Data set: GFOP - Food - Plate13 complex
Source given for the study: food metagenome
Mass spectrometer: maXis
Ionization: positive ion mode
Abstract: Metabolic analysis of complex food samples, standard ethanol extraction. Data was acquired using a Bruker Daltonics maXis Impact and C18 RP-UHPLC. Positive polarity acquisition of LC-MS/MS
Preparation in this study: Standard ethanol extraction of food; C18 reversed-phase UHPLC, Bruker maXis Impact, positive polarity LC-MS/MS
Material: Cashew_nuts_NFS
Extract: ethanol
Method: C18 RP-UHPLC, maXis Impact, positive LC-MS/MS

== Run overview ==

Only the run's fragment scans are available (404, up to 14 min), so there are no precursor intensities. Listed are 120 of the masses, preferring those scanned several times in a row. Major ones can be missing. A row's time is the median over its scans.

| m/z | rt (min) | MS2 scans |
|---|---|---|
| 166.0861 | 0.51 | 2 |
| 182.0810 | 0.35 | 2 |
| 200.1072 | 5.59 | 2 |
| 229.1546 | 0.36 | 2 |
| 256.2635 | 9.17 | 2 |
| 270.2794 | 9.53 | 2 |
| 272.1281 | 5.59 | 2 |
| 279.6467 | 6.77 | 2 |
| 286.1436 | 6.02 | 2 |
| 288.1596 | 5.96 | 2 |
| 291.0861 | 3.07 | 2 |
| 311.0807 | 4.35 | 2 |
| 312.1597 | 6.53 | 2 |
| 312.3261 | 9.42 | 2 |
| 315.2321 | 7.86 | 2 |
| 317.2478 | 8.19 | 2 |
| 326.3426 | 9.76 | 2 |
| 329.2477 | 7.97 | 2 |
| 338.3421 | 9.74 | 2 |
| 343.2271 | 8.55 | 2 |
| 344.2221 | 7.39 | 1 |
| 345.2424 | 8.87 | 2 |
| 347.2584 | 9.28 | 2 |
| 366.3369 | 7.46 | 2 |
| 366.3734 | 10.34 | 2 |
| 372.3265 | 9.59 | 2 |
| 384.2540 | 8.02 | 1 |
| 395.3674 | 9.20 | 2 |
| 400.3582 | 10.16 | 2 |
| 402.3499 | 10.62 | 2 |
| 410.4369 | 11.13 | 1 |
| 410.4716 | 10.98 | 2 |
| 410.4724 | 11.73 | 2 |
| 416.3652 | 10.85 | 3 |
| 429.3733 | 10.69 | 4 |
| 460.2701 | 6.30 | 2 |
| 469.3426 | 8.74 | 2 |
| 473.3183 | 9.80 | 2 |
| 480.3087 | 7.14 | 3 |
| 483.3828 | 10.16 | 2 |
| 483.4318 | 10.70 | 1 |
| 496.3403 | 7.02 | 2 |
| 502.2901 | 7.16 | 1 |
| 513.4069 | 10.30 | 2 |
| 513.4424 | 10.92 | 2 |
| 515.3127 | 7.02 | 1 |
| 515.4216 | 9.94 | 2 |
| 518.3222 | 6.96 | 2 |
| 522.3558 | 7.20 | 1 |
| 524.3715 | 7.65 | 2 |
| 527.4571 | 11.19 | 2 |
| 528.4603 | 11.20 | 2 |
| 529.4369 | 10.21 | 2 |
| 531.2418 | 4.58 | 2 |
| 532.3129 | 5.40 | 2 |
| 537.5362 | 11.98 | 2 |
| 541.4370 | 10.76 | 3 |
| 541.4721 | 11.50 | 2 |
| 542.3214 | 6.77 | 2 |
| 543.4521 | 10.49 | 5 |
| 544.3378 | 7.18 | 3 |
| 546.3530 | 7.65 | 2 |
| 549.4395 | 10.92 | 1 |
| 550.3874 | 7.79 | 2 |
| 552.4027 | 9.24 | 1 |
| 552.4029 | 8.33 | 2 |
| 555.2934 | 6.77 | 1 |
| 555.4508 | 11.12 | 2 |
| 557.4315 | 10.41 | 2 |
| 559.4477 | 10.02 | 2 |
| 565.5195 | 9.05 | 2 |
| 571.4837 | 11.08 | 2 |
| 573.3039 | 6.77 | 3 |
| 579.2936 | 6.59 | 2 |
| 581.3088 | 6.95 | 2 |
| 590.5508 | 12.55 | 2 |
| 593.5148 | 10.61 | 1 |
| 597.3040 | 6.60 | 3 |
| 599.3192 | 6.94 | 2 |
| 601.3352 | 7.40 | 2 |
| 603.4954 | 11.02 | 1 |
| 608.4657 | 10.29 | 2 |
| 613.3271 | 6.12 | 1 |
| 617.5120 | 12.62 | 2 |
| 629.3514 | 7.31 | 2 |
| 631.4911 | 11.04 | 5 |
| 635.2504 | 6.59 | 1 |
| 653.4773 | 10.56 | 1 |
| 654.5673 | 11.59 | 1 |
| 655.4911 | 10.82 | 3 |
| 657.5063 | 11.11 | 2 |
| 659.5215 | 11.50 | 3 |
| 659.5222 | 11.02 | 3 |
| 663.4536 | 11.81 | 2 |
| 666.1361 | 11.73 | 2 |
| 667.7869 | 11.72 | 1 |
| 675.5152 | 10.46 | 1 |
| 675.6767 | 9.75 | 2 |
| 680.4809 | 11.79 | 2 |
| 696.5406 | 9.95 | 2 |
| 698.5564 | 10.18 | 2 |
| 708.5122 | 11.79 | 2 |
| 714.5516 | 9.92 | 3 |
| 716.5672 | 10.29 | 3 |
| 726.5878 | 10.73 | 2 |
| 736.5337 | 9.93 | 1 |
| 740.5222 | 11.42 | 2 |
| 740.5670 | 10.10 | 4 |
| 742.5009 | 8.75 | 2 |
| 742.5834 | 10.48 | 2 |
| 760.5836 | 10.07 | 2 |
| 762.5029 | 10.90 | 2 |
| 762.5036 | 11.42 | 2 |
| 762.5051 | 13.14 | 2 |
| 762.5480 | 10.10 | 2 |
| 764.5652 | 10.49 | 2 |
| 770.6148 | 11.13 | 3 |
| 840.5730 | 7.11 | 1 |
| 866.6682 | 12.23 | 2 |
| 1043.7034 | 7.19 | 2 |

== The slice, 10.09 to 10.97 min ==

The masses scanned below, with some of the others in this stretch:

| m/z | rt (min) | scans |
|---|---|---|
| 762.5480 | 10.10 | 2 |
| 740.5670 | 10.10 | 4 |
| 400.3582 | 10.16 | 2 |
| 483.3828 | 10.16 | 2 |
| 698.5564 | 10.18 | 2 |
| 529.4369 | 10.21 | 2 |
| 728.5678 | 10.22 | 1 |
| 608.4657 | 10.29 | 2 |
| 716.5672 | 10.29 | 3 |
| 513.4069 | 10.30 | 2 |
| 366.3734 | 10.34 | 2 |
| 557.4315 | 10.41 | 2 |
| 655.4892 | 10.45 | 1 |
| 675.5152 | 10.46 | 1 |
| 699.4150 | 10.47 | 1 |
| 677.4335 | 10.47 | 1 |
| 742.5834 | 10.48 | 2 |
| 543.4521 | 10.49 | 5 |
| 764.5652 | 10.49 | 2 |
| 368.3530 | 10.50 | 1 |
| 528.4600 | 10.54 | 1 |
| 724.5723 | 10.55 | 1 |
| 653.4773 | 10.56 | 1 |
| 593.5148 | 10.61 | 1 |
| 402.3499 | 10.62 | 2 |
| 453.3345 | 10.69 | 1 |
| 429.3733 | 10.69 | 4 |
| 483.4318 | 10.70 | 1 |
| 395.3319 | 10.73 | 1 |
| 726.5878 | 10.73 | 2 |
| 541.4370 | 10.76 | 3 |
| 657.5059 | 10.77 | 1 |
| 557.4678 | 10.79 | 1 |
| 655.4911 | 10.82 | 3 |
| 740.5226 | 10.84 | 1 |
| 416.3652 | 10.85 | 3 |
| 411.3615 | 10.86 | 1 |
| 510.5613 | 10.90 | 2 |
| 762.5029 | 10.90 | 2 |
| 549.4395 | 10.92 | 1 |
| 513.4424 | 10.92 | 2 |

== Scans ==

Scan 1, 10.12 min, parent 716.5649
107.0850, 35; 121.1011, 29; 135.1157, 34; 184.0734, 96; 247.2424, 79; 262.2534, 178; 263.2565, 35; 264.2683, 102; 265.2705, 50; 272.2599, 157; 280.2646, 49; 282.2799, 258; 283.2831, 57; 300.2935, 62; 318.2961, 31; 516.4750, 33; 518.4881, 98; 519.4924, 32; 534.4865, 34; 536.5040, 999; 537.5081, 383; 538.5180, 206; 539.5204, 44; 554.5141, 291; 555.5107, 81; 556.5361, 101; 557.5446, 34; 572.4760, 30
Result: Ion C40H78NO9+, likely [M+H]+ of C40H77NO9; structure open. (p = 0.96). Likely class: Sphingolipids.
Fragment ions:
- m/z 247.2424 C18H31+
- m/z 262.2534 C18H32N+
- m/z 264.2683 C18H34N+
- m/z 282.2799 C18H36NO+
- m/z 536.5040 C34H66NO3+ (C6H12O6 lost)
- m/z 538.5180 C34H68NO3+ (C6H10O6 lost)
- m/z 554.5141 C34H68NO4+ (C6H10O5 lost)
- m/z 555.5107 C38H67O2+

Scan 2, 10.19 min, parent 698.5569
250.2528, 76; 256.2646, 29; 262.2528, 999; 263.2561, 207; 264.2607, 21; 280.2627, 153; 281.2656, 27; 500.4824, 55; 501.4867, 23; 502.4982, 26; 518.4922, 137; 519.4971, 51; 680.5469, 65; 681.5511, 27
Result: Ion C40H76NO8+, likely [M+H]+ of C40H75NO8; structure open. (p = 0.99). Likely class: Sphingolipids.
Fragment ions:
- m/z 250.2528 C17H32N+
- m/z 262.2528 C18H32N+
- m/z 280.2627 C18H34NO+
- m/z 500.4824 C34H62NO+ (C6H14O7 lost)
- m/z 518.4922 C34H64NO2+ (C6H12O6 lost)
- m/z 680.5469 C40H74NO7+ (H2O lost)

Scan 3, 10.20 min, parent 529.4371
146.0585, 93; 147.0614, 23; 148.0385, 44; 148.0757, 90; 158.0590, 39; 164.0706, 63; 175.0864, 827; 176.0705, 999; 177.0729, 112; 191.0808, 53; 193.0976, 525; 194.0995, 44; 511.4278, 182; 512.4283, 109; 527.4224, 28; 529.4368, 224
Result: Ion C33H57N2O3+, likely [M+H]+ of C33H56N2O3; structure open. (p = 0.91).
Fragment ions:
- m/z 148.0385 C8H6NO2+
- m/z 148.0757 C9H10NO+
- m/z 164.0706 C9H10NO2+
- m/z 175.0864 C10H11N2O+
- m/z 176.0705 C10H10NO2+
- m/z 191.0808 C10H11N2O2+
- m/z 193.0976 C10H13N2O2+
- m/z 529.4368 precursor

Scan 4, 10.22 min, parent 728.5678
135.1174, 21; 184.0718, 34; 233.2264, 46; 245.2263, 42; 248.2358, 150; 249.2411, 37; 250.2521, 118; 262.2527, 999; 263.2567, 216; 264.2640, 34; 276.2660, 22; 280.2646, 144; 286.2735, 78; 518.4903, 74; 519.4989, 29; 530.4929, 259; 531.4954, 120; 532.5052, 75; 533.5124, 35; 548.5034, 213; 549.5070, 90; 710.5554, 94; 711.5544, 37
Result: Ion C41H78NO9+, likely [M+H]+ of C41H77NO9; structure open. (p = 0.99). Likely class: Sphingolipids.
Fragment ions:
- m/z 233.2264 C17H29+
- m/z 245.2263 C18H29+
- m/z 250.2521 C17H32N+
- m/z 262.2527 C18H32N+
- m/z 286.2735 C17H36NO2+
- m/z 518.4903 C34H64NO2+
- m/z 530.4929 C35H64NO2+ (C6H14O7 lost)
- m/z 548.5034 C35H66NO3+ (C6H12O6 lost)
- m/z 710.5554 C41H76NO8+ (H2O lost)

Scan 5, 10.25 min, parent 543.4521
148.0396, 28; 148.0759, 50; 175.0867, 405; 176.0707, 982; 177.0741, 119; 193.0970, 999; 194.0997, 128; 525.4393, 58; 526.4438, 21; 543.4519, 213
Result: Ion C34H59N2O3+, likely [M+H]+ of C34H58N2O3; structure open. (p = 0.93). Likely class: Indoles and derivatives.
Fragment ions:
- m/z 148.0759 C9H10NO+
- m/z 175.0867 C10H11N2O+
- m/z 176.0707 C10H10NO2+
- m/z 193.0970 C10H13N2O2+
- m/z 525.4393 C34H57N2O2+ (H2O lost)
- m/z 543.4519 precursor
Candidates for C34H58N2O3 [M+H]+, with the chance of each:
- 0.27 n-lignoceroyl-4,5-dihydroxytryptamine, CCCCCCCCCCCCCCCCCCCCCCCC(=O)NCCc1c[nH]c2ccc(O)c(O)c12
- 0.06 CCCCCCCCCCCCCCCCCCCCCCCC(=O)NCCc1c[nH]c2cc(O)c(O)cc12 (in silico)
- 0.04 CCCCCCCCCCCCCCCCCCCCCCCC(=O)NCCc1c[nH]c2c(O)cc(O)cc12 (in silico)
- 0.04 N-[2-(4,5-dihydroxy-1H-indol-2-yl)ethyl]tetracosanamide, CCCCCCCCCCCCCCCCCCCCCCCC(=O)NCCc1cc2c(O)c(O)ccc2[nH]1
- 0.59 not listed

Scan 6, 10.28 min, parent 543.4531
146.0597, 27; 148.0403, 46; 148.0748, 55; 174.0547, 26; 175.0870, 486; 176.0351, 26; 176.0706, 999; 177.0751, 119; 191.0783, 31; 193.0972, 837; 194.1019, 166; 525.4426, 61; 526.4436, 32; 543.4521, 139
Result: Ion C34H59N2O3+, likely [M+H]+ of C34H58N2O3; structure open. (p = 0.94). Likely class: Indoles and derivatives.
Fragment ions:
- m/z 148.0748 C9H10NO+
- m/z 175.0870 C10H11N2O+
- m/z 176.0706 C10H10NO2+
- m/z 193.0972 C10H13N2O2+
- m/z 525.4426 C34H57N2O2+ (H2O lost)
- m/z 543.4521 precursor
Candidates for C34H58N2O3 [M+H]+, with the chance of each:
- 0.27 n-lignoceroyl-4,5-dihydroxytryptamine, CCCCCCCCCCCCCCCCCCCCCCCC(=O)NCCc1c[nH]c2ccc(O)c(O)c12
- 0.06 CCCCCCCCCCCCCCCCCCCCCCCC(=O)NCCc1c[nH]c2cc(O)c(O)cc12 (in silico)
- 0.04 CCCCCCCCCCCCCCCCCCCCCCCC(=O)NCCc1c[nH]c2c(O)cc(O)cc12 (in silico)
- 0.04 N-[2-(4,5-dihydroxy-1H-indol-2-yl)ethyl]tetracosanamide, CCCCCCCCCCCCCCCCCCCCCCCC(=O)NCCc1cc2c(O)c(O)ccc2[nH]1
- 0.59 not listed

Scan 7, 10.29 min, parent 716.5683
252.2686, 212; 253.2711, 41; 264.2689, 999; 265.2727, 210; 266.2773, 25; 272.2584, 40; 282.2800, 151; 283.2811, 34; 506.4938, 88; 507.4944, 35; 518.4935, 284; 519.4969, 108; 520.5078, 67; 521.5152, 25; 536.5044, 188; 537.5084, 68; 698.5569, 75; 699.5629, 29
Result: Ion C40H78NO9+, likely [M+H]+ of C40H77NO9; structure open. (p = 1.00).
Fragment ions:
- m/z 252.2686 C17H34N+
- m/z 264.2689 C18H34N+
- m/z 272.2584 C16H34NO2+
- m/z 506.4938 C33H64NO2+
- m/z 518.4935 C34H64NO2+ (C6H14O7 lost)
- m/z 520.5078 C34H66NO2+ (C6H12O7 lost)
- m/z 536.5044 C34H66NO3+ (C6H12O6 lost)
- m/z 698.5569 C40H76NO8+ (H2O lost)

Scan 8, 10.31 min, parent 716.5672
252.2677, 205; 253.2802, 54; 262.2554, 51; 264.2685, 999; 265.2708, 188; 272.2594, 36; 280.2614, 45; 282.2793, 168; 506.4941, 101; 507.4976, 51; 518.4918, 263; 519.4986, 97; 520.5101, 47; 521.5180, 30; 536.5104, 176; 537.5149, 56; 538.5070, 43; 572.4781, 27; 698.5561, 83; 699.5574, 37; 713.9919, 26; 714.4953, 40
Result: Ion C40H78NO9+, likely [M+H]+ of C40H77NO9; structure open. (p = 0.99). Likely class: Sphingolipids.
Fragment ions:
- m/z 252.2677 C17H34N+
- m/z 264.2685 C18H34N+
- m/z 282.2793 C18H36NO+
- m/z 506.4941 C33H64NO2+
- m/z 518.4918 C34H64NO2+ (C6H14O7 lost)
- m/z 520.5101 C34H66NO2+ (C6H12O7 lost)
- m/z 698.5561 C40H76NO8+ (H2O lost)

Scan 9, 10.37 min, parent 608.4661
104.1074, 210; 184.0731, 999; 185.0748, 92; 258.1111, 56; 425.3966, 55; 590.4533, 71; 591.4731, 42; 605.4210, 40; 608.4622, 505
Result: Level 3: LPC 24:0 | C32H66NO7P | [M+H]+. The spectrum gives chain length, not branching or attachment site.
Fragment ions:
- m/z 104.1074 C5H14NO+
- m/z 184.0731 C5H15NO4P+
- m/z 425.3966 C27H53O3+ (C5H14NO4P lost)
- m/z 590.4533 C32H65NO6P+ (H2O lost)
- m/z 608.4622 precursor

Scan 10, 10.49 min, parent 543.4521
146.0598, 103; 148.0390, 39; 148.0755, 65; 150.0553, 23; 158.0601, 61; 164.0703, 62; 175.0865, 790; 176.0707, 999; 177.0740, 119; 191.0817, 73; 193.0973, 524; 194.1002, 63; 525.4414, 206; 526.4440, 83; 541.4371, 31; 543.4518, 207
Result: Ion C34H59N2O3+, likely [M+H]+ of C34H58N2O3; structure open. (p = 0.95). Likely class: Indoles and derivatives.
Fragment ions:
- m/z 146.0598 C9H8NO+
- m/z 148.0755 C9H10NO+
- m/z 158.0601 C10H8NO+
- m/z 164.0703 C9H10NO2+
- m/z 175.0865 C10H11N2O+
- m/z 176.0707 C10H10NO2+
- m/z 191.0817 C10H11N2O2+
- m/z 193.0973 C10H13N2O2+
- m/z 525.4414 C34H57N2O2+ (H2O lost)
- m/z 543.4518 precursor
Candidates for C34H58N2O3 [M+H]+, with the chance of each:
- 0.27 n-lignoceroyl-4,5-dihydroxytryptamine, CCCCCCCCCCCCCCCCCCCCCCCC(=O)NCCc1c[nH]c2ccc(O)c(O)c12
- 0.06 CCCCCCCCCCCCCCCCCCCCCCCC(=O)NCCc1c[nH]c2cc(O)c(O)cc12 (in silico)
- 0.04 CCCCCCCCCCCCCCCCCCCCCCCC(=O)NCCc1c[nH]c2c(O)cc(O)cc12 (in silico)
- 0.04 N-[2-(4,5-dihydroxy-1H-indol-2-yl)ethyl]tetracosanamide, CCCCCCCCCCCCCCCCCCCCCCCC(=O)NCCc1cc2c(O)c(O)ccc2[nH]1
- 0.59 not listed

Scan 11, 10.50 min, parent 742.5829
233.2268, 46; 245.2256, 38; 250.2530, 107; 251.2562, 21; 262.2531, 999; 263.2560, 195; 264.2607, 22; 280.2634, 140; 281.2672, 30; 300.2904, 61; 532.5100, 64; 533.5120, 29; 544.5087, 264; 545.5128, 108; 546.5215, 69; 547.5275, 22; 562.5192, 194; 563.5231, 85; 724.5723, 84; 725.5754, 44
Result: Ion C42H80NO9+, likely [M+H]+ of C42H79NO9; structure open. (p = 1.00). Likely class: Sphingolipids.
Fragment ions:
- m/z 233.2268 C17H29+
- m/z 250.2530 C17H32N+
- m/z 262.2531 C18H32N+
- m/z 280.2634 C18H34NO+
- m/z 300.2904 C18H38NO2+
- m/z 532.5100 C35H66NO2+
- m/z 544.5087 C36H66NO2+ (C6H14O7 lost)
- m/z 546.5215 C36H68NO2+ (C6H12O7 lost)
- m/z 562.5192 C36H68NO3+ (C6H12O6 lost)
- m/z 724.5723 C42H78NO8+ (H2O lost)

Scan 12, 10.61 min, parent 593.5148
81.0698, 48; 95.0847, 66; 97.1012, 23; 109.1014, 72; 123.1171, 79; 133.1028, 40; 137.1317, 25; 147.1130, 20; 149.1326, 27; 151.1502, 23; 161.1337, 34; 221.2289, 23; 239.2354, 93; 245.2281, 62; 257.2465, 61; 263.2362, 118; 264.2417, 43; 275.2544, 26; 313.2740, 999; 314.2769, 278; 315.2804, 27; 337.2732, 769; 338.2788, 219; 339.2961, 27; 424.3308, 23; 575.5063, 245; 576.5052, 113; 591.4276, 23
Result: Ion C37H69O5+, likely [M+H]+ of C37H68O5; structure open. (p = 1.00).
Fragment ions:
- m/z 81.0698 C6H9+
- m/z 95.0847 C7H11+
- m/z 109.1014 C8H13+
- m/z 123.1171 C9H15+
- m/z 257.2465 C16H33O2+
- m/z 263.2362 C18H31O+
- m/z 313.2740 C19H37O3+
- m/z 337.2732 C21H37O3+

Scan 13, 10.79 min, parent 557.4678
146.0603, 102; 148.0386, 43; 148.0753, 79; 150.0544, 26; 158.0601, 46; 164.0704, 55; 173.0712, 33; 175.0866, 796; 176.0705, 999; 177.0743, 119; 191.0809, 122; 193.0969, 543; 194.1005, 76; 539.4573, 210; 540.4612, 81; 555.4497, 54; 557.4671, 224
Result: Ion C35H61N2O3+, likely [M+H]+ of C35H60N2O3; structure open. (p = 0.99). Likely class: Indoles and derivatives.
Fragment ions:
- m/z 146.0603 C9H8NO+
- m/z 148.0386 C8H6NO2+
- m/z 148.0753 C9H10NO+
- m/z 158.0601 C10H8NO+
- m/z 164.0704 C9H10NO2+
- m/z 175.0866 C10H11N2O+
- m/z 176.0705 C10H10NO2+
- m/z 191.0809 C10H11N2O2+
- m/z 193.0969 C10H13N2O2+
- m/z 539.4573 C35H59N2O2+ (H2O lost)
- m/z 557.4671 precursor
Candidates for C35H60N2O3 [M+H]+, with the chance of each:
- 0.21 n-pentacosanoyl-4,5-dihydroxytryptamine, CCCCCCCCCCCCCCCCCCCCCCCCC(=O)NCCc1c[nH]c2ccc(O)c(O)c12
- 0.04 CCCCCCCCCCCCCCCCCCCCCCCCC(=O)NCCc1c[nH]c2cc(O)c(O)cc12 (in silico)
- 0.03 N-[2-(4,5-dihydroxy-1H-indol-2-yl)ethyl]pentacosanamide, CCCCCCCCCCCCCCCCCCCCCCCCC(=O)NCCc1cc2c(O)c(O)ccc2[nH]1
- 0.72 not listed

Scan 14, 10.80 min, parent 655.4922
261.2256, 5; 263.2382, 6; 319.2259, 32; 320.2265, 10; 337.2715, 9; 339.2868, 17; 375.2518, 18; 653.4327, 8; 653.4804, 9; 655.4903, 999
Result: Ion C39H68NaO6+, likely [M+Na]+ of C39H68O6; structure open. (p = 0.73).
Fragment ions:
- m/z 319.2259 C20H31O3+
- m/z 337.2715 C19H38NaO3+
- m/z 339.2868 C19H40NaO3+
- m/z 375.2518 C23H35O4+
- m/z 655.4903 precursor

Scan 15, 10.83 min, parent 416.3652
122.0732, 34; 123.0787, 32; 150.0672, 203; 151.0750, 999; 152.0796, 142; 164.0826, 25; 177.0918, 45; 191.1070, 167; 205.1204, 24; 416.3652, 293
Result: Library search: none. Formula candidates: C24H51NO2P+, score 0.13.

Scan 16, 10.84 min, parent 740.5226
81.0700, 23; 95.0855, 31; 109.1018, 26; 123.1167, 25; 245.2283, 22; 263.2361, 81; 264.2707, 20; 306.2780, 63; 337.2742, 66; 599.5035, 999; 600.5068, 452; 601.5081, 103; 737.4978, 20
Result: phosphatidylethanolamine; PE 36:4; C41H74NO8P; [M+H]+. Only the total of carbons and double bonds is known.
Fragment ions:
- m/z 263.2361 C18H31O+
- m/z 306.2780 C20H36NO+
- m/z 337.2742 C21H37O3+
- m/z 599.5035 C39H67O4+ (C2H8NO4P lost)

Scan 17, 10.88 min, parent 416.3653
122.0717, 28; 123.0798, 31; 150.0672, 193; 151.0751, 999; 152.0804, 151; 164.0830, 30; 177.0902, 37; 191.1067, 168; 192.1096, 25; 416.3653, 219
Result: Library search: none. Formula candidates: C24H51NO2P+, score 0.19.

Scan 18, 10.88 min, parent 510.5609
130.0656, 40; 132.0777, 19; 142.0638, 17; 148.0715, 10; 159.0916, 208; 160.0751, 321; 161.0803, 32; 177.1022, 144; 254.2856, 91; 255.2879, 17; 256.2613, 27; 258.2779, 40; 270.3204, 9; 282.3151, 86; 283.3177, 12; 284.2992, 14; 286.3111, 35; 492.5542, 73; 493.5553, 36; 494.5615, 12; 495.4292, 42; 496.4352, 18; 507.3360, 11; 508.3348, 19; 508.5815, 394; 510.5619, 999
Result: Tentative composition C34H72NO+.

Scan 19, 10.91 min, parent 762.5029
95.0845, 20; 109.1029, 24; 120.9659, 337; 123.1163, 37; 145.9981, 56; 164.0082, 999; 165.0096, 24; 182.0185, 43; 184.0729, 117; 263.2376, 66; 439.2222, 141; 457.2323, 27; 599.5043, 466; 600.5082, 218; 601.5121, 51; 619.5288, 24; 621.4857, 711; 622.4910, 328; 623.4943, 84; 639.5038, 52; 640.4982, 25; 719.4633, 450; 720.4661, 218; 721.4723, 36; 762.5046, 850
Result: Elutes with scan 16, and together they fit one molecule, C41H74NO8P, as [M+H]+ there and [M+Na]+ here. The ion is then C41H74NNaO8P+.
Fragment ions:
- m/z 145.9981 C2H6NNaO3P+
- m/z 164.0082 C2H8NNaO4P+
- m/z 182.0185 C2H10NNaO5P+
- m/z 599.5043 C39H67O4+ (C2H7NNaO4P lost)
- m/z 719.4633 C39H69NaO8P+ (C2H5N lost)
- m/z 762.5046 precursor

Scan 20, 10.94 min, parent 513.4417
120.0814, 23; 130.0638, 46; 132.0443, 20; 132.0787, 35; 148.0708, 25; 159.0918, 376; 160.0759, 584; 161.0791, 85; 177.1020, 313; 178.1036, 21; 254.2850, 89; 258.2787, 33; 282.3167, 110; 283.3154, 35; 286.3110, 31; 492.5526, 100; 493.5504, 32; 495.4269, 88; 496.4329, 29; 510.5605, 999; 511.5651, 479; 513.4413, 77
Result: The ion is C33H57N2O2+.

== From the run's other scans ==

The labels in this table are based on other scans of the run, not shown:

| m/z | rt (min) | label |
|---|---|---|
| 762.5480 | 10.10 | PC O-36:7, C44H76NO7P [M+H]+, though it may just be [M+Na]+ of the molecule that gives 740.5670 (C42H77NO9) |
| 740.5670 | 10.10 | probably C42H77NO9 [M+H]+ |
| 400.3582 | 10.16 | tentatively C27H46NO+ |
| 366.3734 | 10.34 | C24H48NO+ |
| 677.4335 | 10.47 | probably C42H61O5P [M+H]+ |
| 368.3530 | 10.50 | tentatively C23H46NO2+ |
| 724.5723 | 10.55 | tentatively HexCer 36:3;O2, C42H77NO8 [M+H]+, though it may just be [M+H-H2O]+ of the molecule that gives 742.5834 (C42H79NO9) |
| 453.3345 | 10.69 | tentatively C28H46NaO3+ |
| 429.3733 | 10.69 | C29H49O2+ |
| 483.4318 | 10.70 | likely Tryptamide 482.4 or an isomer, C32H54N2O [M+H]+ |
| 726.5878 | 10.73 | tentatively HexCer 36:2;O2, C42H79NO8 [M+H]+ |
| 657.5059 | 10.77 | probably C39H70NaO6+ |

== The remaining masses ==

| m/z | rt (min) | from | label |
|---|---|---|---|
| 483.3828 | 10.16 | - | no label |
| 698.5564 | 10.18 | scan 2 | probably C40H75NO8 [M+H]+ |
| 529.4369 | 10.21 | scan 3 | probably C33H56N2O3 [M+H]+ |
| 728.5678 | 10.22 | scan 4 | probably C41H77NO9 [M+H]+ |
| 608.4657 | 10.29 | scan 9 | LPC 24:0, C32H66NO7P [M+H]+ |
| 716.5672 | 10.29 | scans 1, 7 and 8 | probably C40H77NO9 [M+H]+ |
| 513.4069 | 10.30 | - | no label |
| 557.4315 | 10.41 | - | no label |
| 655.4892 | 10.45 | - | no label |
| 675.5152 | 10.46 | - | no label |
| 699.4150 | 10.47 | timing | probably [M+Na]+ of the molecule that gives 677.4335 (C42H61O5P) |
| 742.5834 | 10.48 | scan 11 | probably C42H79NO9 [M+H]+ |
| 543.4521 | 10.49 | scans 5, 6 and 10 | probably C34H58N2O3 [M+H]+ |
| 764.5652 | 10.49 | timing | probably [M+Na]+ of the molecule that gives 742.5834 (C42H79NO9) |
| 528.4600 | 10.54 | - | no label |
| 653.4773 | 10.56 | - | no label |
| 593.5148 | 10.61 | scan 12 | probably C37H68O5 [M+H]+ |
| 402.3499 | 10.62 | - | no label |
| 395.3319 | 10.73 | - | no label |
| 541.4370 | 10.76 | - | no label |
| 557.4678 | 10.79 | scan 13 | probably C35H60N2O3 [M+H]+ |
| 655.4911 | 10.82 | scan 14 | probably C39H68O6 [M+Na]+ |
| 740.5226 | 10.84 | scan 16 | PE 36:4, C41H74NO8P [M+H]+ |
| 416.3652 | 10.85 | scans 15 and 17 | no label |
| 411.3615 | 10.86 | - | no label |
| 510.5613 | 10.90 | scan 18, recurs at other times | tentatively C34H72NO+ (perhaps background, or a peak's tail) |
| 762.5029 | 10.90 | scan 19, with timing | probably [M+Na]+ of the molecule that gives 740.5226 (PE 36:4) |
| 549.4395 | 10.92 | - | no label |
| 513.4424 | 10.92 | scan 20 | probably C33H57N2O2+ |

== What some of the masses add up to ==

- At 10.47 min, 2 masses probably come from one molecule, C42H61O5P: 677.4335 [M+H]+ and 699.4150 [M+Na]+.
- At 10.48 min, 2 masses probably come from one molecule, C42H79NO9: 742.5834 [M+H]+ and 764.5652 [M+Na]+.
- At 10.84 min, 2 masses probably come from one molecule, PE 36:4 (C41H74NO8P): 740.5226 [M+H]+ and 762.5029 [M+Na]+.